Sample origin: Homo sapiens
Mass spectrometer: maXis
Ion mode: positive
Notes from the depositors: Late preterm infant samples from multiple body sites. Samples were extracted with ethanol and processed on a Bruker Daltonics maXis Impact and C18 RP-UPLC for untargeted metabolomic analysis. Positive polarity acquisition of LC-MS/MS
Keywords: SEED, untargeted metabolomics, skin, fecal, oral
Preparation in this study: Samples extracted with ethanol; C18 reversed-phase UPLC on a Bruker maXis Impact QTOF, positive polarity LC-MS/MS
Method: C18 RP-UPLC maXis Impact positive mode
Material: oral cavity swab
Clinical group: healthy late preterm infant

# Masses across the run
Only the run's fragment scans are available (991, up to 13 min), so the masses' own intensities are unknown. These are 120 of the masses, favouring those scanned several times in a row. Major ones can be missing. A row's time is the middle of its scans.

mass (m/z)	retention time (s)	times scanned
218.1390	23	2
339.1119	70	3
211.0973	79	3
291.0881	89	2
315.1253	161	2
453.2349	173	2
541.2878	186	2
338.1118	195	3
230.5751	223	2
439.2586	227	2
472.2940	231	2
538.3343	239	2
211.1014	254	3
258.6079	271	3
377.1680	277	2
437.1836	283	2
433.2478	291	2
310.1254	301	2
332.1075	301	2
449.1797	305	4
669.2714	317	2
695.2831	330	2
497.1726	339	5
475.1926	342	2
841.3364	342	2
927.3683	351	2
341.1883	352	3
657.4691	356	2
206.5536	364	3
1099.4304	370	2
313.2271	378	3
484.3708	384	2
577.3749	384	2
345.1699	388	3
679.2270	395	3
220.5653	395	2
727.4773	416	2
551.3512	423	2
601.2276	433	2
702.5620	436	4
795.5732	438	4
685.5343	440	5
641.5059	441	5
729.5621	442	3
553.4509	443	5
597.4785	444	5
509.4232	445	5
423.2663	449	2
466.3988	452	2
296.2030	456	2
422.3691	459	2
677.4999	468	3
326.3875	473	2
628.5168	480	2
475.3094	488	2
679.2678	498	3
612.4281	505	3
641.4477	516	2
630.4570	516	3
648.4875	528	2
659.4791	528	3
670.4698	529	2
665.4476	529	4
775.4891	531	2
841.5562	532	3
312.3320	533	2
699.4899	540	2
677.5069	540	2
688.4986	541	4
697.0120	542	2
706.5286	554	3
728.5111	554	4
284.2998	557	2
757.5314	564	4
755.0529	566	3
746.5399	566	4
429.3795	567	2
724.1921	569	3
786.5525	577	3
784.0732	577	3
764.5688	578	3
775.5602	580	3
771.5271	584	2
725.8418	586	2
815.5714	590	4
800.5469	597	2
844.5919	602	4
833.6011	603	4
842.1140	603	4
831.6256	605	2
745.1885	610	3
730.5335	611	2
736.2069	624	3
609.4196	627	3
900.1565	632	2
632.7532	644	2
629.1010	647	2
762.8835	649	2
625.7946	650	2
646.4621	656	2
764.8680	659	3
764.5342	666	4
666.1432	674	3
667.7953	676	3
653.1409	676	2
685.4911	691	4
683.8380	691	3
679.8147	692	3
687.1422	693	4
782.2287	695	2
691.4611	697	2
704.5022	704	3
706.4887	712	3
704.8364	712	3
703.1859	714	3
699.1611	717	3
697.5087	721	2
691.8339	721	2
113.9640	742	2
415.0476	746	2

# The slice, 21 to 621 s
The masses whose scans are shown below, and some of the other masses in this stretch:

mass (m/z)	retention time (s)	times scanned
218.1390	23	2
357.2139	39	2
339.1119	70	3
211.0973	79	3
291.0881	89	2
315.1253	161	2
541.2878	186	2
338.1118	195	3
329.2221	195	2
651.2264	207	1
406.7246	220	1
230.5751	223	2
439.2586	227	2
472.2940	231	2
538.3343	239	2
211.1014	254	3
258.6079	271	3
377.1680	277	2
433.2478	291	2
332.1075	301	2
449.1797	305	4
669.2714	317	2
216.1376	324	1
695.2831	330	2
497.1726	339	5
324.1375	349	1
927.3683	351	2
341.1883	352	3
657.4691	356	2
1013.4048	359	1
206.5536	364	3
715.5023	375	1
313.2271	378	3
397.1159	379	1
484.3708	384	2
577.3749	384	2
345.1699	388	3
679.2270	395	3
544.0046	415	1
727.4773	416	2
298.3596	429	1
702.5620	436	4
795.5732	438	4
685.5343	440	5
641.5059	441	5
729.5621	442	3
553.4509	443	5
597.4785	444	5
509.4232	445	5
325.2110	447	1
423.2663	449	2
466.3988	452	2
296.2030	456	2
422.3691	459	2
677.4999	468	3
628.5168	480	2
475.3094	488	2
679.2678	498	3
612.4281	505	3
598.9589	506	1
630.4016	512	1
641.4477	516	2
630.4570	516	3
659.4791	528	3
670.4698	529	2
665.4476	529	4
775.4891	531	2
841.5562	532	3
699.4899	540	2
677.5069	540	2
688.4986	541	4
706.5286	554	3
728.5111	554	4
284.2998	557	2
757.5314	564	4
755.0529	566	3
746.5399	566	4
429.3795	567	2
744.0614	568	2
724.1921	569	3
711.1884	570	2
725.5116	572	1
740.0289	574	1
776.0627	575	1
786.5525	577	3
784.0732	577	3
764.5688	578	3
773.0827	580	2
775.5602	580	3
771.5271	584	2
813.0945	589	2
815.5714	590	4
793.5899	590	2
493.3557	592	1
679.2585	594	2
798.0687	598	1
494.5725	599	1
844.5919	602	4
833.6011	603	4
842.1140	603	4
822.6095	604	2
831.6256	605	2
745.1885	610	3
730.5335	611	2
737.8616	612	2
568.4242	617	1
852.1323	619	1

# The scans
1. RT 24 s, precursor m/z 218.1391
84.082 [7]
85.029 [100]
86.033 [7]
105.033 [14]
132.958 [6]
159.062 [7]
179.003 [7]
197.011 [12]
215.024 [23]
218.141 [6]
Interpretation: Composition C10H20NO4+; not identified further.
Peak formulas, by exact mass:
  218.141 precursor
  105.033 C7H5O+
  85.029 C4H5O2+
  84.082 C5H10N+

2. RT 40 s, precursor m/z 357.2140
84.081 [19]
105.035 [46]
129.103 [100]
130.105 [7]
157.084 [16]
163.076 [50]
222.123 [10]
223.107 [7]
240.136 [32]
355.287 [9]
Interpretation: Composition C16H29N4O5+; not identified further.
Peak formulas, by exact mass:
  240.136 C11H18N3O3+
  222.123 C11H16N3O2+
  163.076 C10H11O2+
  129.103 C6H13N2O+
  105.035 C7H5O+
  84.081 C5H10N+
Possible structures (probability):
  0.17 Glu-Lys-Val, CC(C)C(NC(=O)C(CCCCN)NC(=O)C(N)CCC(=O)O)C(=O)O as [M+H-H2O]+
  0.11 CC(C)C(NC(=O)C(CCCCN)NC(=O)C1CCC(=O)N1)C(=O)O as [M+H]+ (in silico)
  0.72 other

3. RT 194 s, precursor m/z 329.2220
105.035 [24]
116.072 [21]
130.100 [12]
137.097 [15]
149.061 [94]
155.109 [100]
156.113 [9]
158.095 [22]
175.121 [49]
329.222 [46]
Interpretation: C15H29N4O4+; most likely C15H28N4O4 as [M+H]+. No structure assigned.
Peak formulas, by exact mass:
  329.222 precursor
  155.109 C9H15O2+
  149.061 C9H9O2+
  137.097 C9H13O+
  116.072 C5H10NO2+
  105.035 C7H5O+
Possible structures for C15H28N4O4 [M+H]+ (probability):
  0.08 CCCCCC(=O)CCC(=O)NC(CCCNC(=N)N)C(=O)O (in silico)
  0.03 CC(C)CCC(=O)CCC(=O)NC(CCCNC(=N)N)C(=O)O (in silico)
  0.89 other

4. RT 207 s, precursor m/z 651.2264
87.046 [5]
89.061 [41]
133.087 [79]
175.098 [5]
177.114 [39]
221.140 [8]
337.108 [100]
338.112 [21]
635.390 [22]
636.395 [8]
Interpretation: Tentative composition C36H36NaO10+.
Peak formulas, by exact mass:
  175.098 C8H15O4+
  87.046 C4H7O2+

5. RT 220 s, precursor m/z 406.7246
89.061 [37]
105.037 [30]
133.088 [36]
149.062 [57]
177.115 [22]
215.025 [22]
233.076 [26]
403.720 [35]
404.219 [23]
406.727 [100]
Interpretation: Fragments with one fitting formula: 89.061 C4H9O2+.

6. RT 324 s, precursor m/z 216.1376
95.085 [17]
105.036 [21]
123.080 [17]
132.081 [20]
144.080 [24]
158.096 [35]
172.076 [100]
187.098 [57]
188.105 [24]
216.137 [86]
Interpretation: C14H18NO+; most likely C14H17NO as [M+H]+. No structure assigned.
Peak formulas, by exact mass:
  216.137 precursor
  172.076 C11H10NO+ loss of C3H8
  158.096 C11H12N+ loss of C3H6O
  144.080 C10H10N+ loss of C4H8O
  132.081 C9H10N+ loss of C5H8O
  123.080 C8H11O+ loss of C6H7N
  95.085 C7H11+

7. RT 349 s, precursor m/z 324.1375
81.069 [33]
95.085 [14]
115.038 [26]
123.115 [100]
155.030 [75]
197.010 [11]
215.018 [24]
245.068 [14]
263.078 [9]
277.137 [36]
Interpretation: C14H23NNaO6+; most likely C14H23NO6 as [M+Na]+. No structure assigned.

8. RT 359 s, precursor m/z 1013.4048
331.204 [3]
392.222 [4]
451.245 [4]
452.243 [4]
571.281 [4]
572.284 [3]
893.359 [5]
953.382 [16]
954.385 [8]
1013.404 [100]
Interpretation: Mass differences fit C2H4O2 to 953.382.

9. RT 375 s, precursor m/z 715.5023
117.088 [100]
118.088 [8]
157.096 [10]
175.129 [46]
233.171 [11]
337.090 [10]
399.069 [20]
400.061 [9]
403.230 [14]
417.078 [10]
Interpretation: Fragments with one fitting formula: 118.088 C5H12NO2+.

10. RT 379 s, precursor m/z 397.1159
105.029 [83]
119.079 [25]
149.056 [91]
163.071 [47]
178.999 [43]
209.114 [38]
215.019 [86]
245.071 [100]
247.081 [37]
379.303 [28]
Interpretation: Tentative formulas, best first: C17H22N2O7P+, score 0.09.

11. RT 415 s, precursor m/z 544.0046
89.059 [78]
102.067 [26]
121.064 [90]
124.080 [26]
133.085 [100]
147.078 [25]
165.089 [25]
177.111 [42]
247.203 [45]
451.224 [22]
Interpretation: Fragments with one fitting formula: 89.059 C4H9O2+.

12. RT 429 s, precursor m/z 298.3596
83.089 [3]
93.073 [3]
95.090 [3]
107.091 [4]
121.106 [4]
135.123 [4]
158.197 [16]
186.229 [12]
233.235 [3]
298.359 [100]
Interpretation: Unknown.

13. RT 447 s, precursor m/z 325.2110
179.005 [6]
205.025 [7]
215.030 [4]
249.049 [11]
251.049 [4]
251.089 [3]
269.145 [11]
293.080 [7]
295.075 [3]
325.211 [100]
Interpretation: Likely metal adduct ion.

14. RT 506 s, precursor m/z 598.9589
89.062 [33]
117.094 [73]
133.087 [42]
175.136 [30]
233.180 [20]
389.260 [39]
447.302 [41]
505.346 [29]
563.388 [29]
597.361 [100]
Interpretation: Fragments with one fitting formula: 89.062 C4H9O2+.

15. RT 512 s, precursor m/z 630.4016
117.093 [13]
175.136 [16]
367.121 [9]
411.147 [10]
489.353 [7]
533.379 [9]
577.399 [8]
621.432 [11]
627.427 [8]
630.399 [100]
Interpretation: Fragments with one fitting formula: 117.093 C6H13O2+.

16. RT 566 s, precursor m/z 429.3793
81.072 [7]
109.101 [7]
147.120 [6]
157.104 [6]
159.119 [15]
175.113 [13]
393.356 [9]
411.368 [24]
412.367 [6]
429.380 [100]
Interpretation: [M+H]+ of C29H48O2; a weak lead is CCC(CCC(C)C1CCC2C3C(=O)C=C4CC(O)CCC4(C)C3CCC12C)C(C)C or something close to it.
Peak formulas, by exact mass:
  411.368 C29H47O+ loss of H2O
  393.356 C29H45+ loss of 2 H2O
  175.113 C12H15O+
  159.119 C12H15+
  109.101 C8H13+
  81.072 C6H9+
Possible structures for C29H48O2 [M+H]+ (probability):
  0.35 CCC(CCC(C)C1CCC2C3C(=O)C=C4CC(O)CCC4(C)C3CCC12C)C(C)C
  0.07 CCC(CCC(C)C1CCC2C3C(C=O)=C4CC(O)CCC4(C)C3CCC12C)C(C)C
  0.05 Stigmastane-3,6-dione, CCC(CCC(C)C1CCC2C3CC(=O)C4CC(=O)CCC4(C)C3CCC12C)C(C)C
  0.53 other

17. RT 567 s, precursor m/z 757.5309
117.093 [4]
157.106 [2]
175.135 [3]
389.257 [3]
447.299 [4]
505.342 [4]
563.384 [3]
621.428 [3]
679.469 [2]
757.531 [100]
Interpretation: Tentative composition C42H75N2NaO6P+. Another ion of the same compound would help confirm this.
Peak formulas, by exact mass:
  757.531 precursor
  117.093 C6H13O2+

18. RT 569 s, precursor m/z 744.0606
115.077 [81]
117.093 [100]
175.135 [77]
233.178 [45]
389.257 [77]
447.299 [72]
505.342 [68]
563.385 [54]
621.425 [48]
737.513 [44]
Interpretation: Fragments with one fitting formula: 117.093 C6H13O2+.

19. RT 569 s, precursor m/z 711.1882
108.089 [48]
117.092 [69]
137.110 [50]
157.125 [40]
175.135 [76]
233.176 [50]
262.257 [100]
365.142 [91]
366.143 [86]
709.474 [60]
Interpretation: Fragments with one fitting formula: 137.110 C8H13N2+.

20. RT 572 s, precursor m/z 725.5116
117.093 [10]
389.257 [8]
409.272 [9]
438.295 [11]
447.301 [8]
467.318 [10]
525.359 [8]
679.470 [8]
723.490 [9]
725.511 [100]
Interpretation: Mass differences fit C2H6O to 679.470. Fragments with one fitting formula: 117.093 C6H13O2+.

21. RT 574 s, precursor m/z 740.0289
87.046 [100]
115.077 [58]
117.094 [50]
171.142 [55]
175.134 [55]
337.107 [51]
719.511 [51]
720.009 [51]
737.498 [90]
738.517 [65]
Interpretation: Fragments with one fitting formula: 115.077 C6H11O2+, 87.046 C4H7O2+.

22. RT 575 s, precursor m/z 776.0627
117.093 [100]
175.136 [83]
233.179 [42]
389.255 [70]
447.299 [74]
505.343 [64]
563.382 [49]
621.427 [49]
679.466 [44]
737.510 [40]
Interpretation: No annotation.

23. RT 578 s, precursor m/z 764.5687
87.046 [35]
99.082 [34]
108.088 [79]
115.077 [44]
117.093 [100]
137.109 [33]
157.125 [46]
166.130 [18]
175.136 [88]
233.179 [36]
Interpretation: Tentative composition C44H79NO7P+. This scan alone may not settle the call.
Peak formulas, by exact mass:
  117.093 C6H13O2+
  115.077 C6H11O2+
  99.082 C6H11O+
  87.046 C4H7O2+

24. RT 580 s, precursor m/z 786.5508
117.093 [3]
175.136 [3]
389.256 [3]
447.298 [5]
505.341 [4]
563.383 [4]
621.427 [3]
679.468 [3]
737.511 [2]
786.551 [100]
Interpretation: A weak lead: PC O-36:6, C44H78NO7P, [M+Na]+. Another ion of the same compound would help confirm this.
Peak formulas, by exact mass:
  786.551 precursor
  447.298 C25H45NaO3P+
  117.093 C6H13O2+

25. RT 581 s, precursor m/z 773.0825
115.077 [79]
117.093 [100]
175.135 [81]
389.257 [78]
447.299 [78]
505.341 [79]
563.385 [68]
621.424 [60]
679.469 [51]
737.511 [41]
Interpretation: Not annotated.

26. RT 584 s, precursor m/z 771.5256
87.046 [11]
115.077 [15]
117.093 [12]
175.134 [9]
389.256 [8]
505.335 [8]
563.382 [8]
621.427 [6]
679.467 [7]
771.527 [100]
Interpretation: Fragments with one fitting formula: 87.046 C4H7O2+.

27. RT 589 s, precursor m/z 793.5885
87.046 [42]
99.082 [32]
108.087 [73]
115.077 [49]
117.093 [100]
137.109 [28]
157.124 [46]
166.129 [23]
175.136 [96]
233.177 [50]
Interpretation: Fragments with one fitting formula: 137.109 C8H13N2+, 87.046 C4H7O2+.

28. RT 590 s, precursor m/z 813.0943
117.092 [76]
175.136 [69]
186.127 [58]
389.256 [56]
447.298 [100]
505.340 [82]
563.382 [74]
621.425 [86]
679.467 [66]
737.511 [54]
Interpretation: Not annotated.

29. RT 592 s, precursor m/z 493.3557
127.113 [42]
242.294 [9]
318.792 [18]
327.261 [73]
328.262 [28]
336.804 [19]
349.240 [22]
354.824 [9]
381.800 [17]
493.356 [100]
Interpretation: Tentative composition C27H50NaO6+. This scan alone may not settle the call.

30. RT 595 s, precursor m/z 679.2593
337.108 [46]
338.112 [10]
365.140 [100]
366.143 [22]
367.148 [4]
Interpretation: Tentative formulas, best first: C33H43O15+, score 0.40.

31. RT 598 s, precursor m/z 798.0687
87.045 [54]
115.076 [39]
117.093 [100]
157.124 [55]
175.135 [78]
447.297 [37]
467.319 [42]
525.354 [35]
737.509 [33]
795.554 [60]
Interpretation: Fragments with one fitting formula: 87.045 C4H7O2+.

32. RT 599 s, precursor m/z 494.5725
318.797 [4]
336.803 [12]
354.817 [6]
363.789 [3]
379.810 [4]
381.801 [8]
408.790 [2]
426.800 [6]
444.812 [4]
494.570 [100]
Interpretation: Likely inorganic or metal-containing ion.

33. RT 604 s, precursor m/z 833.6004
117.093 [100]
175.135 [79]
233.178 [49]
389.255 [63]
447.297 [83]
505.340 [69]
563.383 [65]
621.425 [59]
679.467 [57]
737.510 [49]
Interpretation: No confident match or formula.

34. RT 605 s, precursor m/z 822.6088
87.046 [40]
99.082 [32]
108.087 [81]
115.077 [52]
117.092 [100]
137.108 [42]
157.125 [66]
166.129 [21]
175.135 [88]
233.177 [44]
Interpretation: Fragments with one fitting formula: 87.046 C4H7O2+.

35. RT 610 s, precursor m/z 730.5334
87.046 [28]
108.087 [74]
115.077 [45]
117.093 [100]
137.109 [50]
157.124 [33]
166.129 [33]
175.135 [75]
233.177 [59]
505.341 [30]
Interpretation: Fragments with one fitting formula: 137.109 C8H13N2+, 87.046 C4H7O2+.

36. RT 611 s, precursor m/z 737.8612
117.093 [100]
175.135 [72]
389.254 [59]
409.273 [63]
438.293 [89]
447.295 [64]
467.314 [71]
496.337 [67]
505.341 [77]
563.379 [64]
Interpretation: Fragments with one fitting formula: 117.093 C6H13O2+.

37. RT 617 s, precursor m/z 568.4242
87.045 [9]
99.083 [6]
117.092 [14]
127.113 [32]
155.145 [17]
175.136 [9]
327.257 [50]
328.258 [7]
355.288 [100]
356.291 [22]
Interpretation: Tentative formulas, best first: C32H58NO7+, score 0.22. Fragments with one fitting formula: 155.145 C10H19O+, 87.045 C4H7O2+.

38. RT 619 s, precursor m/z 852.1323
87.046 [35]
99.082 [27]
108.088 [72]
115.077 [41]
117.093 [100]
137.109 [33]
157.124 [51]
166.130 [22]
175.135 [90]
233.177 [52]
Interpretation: Fragments with one fitting formula: 137.109 C8H13N2+, 87.046 C4H7O2+.

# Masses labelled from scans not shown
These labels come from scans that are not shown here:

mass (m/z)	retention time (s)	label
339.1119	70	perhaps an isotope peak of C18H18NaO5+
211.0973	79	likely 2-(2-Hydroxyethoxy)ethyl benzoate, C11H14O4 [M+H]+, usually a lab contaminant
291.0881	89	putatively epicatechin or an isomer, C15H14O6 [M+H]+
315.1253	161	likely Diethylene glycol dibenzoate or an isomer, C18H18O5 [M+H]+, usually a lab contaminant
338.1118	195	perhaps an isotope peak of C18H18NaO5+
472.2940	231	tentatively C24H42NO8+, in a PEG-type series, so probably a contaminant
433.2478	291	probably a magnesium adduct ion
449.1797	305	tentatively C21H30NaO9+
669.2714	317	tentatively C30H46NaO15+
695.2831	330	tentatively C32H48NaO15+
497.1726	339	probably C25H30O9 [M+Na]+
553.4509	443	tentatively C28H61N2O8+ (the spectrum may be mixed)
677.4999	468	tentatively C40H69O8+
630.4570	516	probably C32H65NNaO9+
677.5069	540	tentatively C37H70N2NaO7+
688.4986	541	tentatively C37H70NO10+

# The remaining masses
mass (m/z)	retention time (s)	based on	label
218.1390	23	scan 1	C10H20NO4+
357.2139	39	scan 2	C16H29N4O5+
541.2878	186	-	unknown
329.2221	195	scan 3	probably C15H28N4O4 [M+H]+
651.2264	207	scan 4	tentatively C36H36NaO10+
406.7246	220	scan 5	unknown
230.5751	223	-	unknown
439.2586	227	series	likely an ethoxylated polymer, one of a series 44.026 Da apart in neutral mass
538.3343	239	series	likely an ethoxylated polymer, one of a series 44.026 Da apart in neutral mass
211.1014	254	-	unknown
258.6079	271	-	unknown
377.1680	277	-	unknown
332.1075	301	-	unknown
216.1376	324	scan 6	probably C14H17NO [M+H]+
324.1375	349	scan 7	probably C14H23NO6 [M+Na]+
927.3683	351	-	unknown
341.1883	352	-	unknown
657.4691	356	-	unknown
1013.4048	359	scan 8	unknown
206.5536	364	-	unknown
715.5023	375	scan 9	unknown
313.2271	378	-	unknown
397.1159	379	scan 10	unknown
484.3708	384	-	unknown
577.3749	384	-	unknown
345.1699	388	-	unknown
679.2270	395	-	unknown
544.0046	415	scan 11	unknown
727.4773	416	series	likely an ethoxylated polymer, one of a series 44.026 Da apart in neutral mass
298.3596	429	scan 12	unknown
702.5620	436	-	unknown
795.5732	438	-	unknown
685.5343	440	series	likely an ethoxylated polymer, one of a series 44.026 Da apart in neutral mass
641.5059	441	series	likely an ethoxylated polymer, one of a series 44.026 Da apart in neutral mass
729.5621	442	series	likely an ethoxylated polymer, one of a series 44.026 Da apart in neutral mass
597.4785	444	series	likely an ethoxylated polymer, one of a series 44.026 Da apart in neutral mass
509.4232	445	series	likely an ethoxylated polymer, one of a series 44.026 Da apart in neutral mass
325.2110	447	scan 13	probably a metal adduct ion
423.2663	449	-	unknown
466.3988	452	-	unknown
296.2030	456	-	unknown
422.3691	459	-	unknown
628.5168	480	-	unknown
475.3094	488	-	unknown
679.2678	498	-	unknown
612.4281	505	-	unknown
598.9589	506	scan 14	unknown
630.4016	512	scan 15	unknown
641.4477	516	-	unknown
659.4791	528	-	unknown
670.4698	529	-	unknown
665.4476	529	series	likely an ethoxylated polymer, one of a series 44.026 Da apart in neutral mass
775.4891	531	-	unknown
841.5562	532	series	likely an ethoxylated polymer, one of a series 44.026 Da apart in neutral mass
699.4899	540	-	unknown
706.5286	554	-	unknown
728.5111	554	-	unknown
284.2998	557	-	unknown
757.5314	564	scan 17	tentatively C42H75N2NaO6P+
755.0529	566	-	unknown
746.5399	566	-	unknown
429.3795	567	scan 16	tentatively CCC(CCC(C)C1CCC2C3C(=O)C=C4CC(O)CCC4(C)C3CCC12C)C(C)C or an isomer, C29H48O2 [M+H]+
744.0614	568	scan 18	unknown
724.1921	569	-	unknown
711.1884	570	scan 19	unknown
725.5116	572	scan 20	unknown
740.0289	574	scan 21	unknown
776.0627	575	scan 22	unknown
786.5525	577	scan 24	tentatively PC O-36:6, C44H78NO7P [M+Na]+
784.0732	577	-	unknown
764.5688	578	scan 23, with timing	probably [M+H]+ of the molecule that gives 786.5525 (tentatively PC O-36:6)
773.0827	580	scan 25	unknown
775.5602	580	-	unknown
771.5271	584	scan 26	unknown
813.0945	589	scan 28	unknown
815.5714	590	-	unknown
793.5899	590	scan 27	unknown
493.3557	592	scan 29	tentatively C27H50NaO6+
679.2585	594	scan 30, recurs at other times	unknown (perhaps background, or a peak's tail)
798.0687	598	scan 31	unknown
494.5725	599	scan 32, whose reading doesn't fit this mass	unknown
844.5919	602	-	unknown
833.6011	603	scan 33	unknown
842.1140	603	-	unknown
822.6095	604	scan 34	unknown
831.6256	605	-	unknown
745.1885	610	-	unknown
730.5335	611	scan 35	unknown
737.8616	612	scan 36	unknown
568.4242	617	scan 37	unknown
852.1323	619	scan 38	unknown

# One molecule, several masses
- At 577 s, 2 masses probably come from one molecule, tentatively PC O-36:6 (C44H78NO7P): 786.5525 [M+Na]+ and 764.5688 [M+H]+.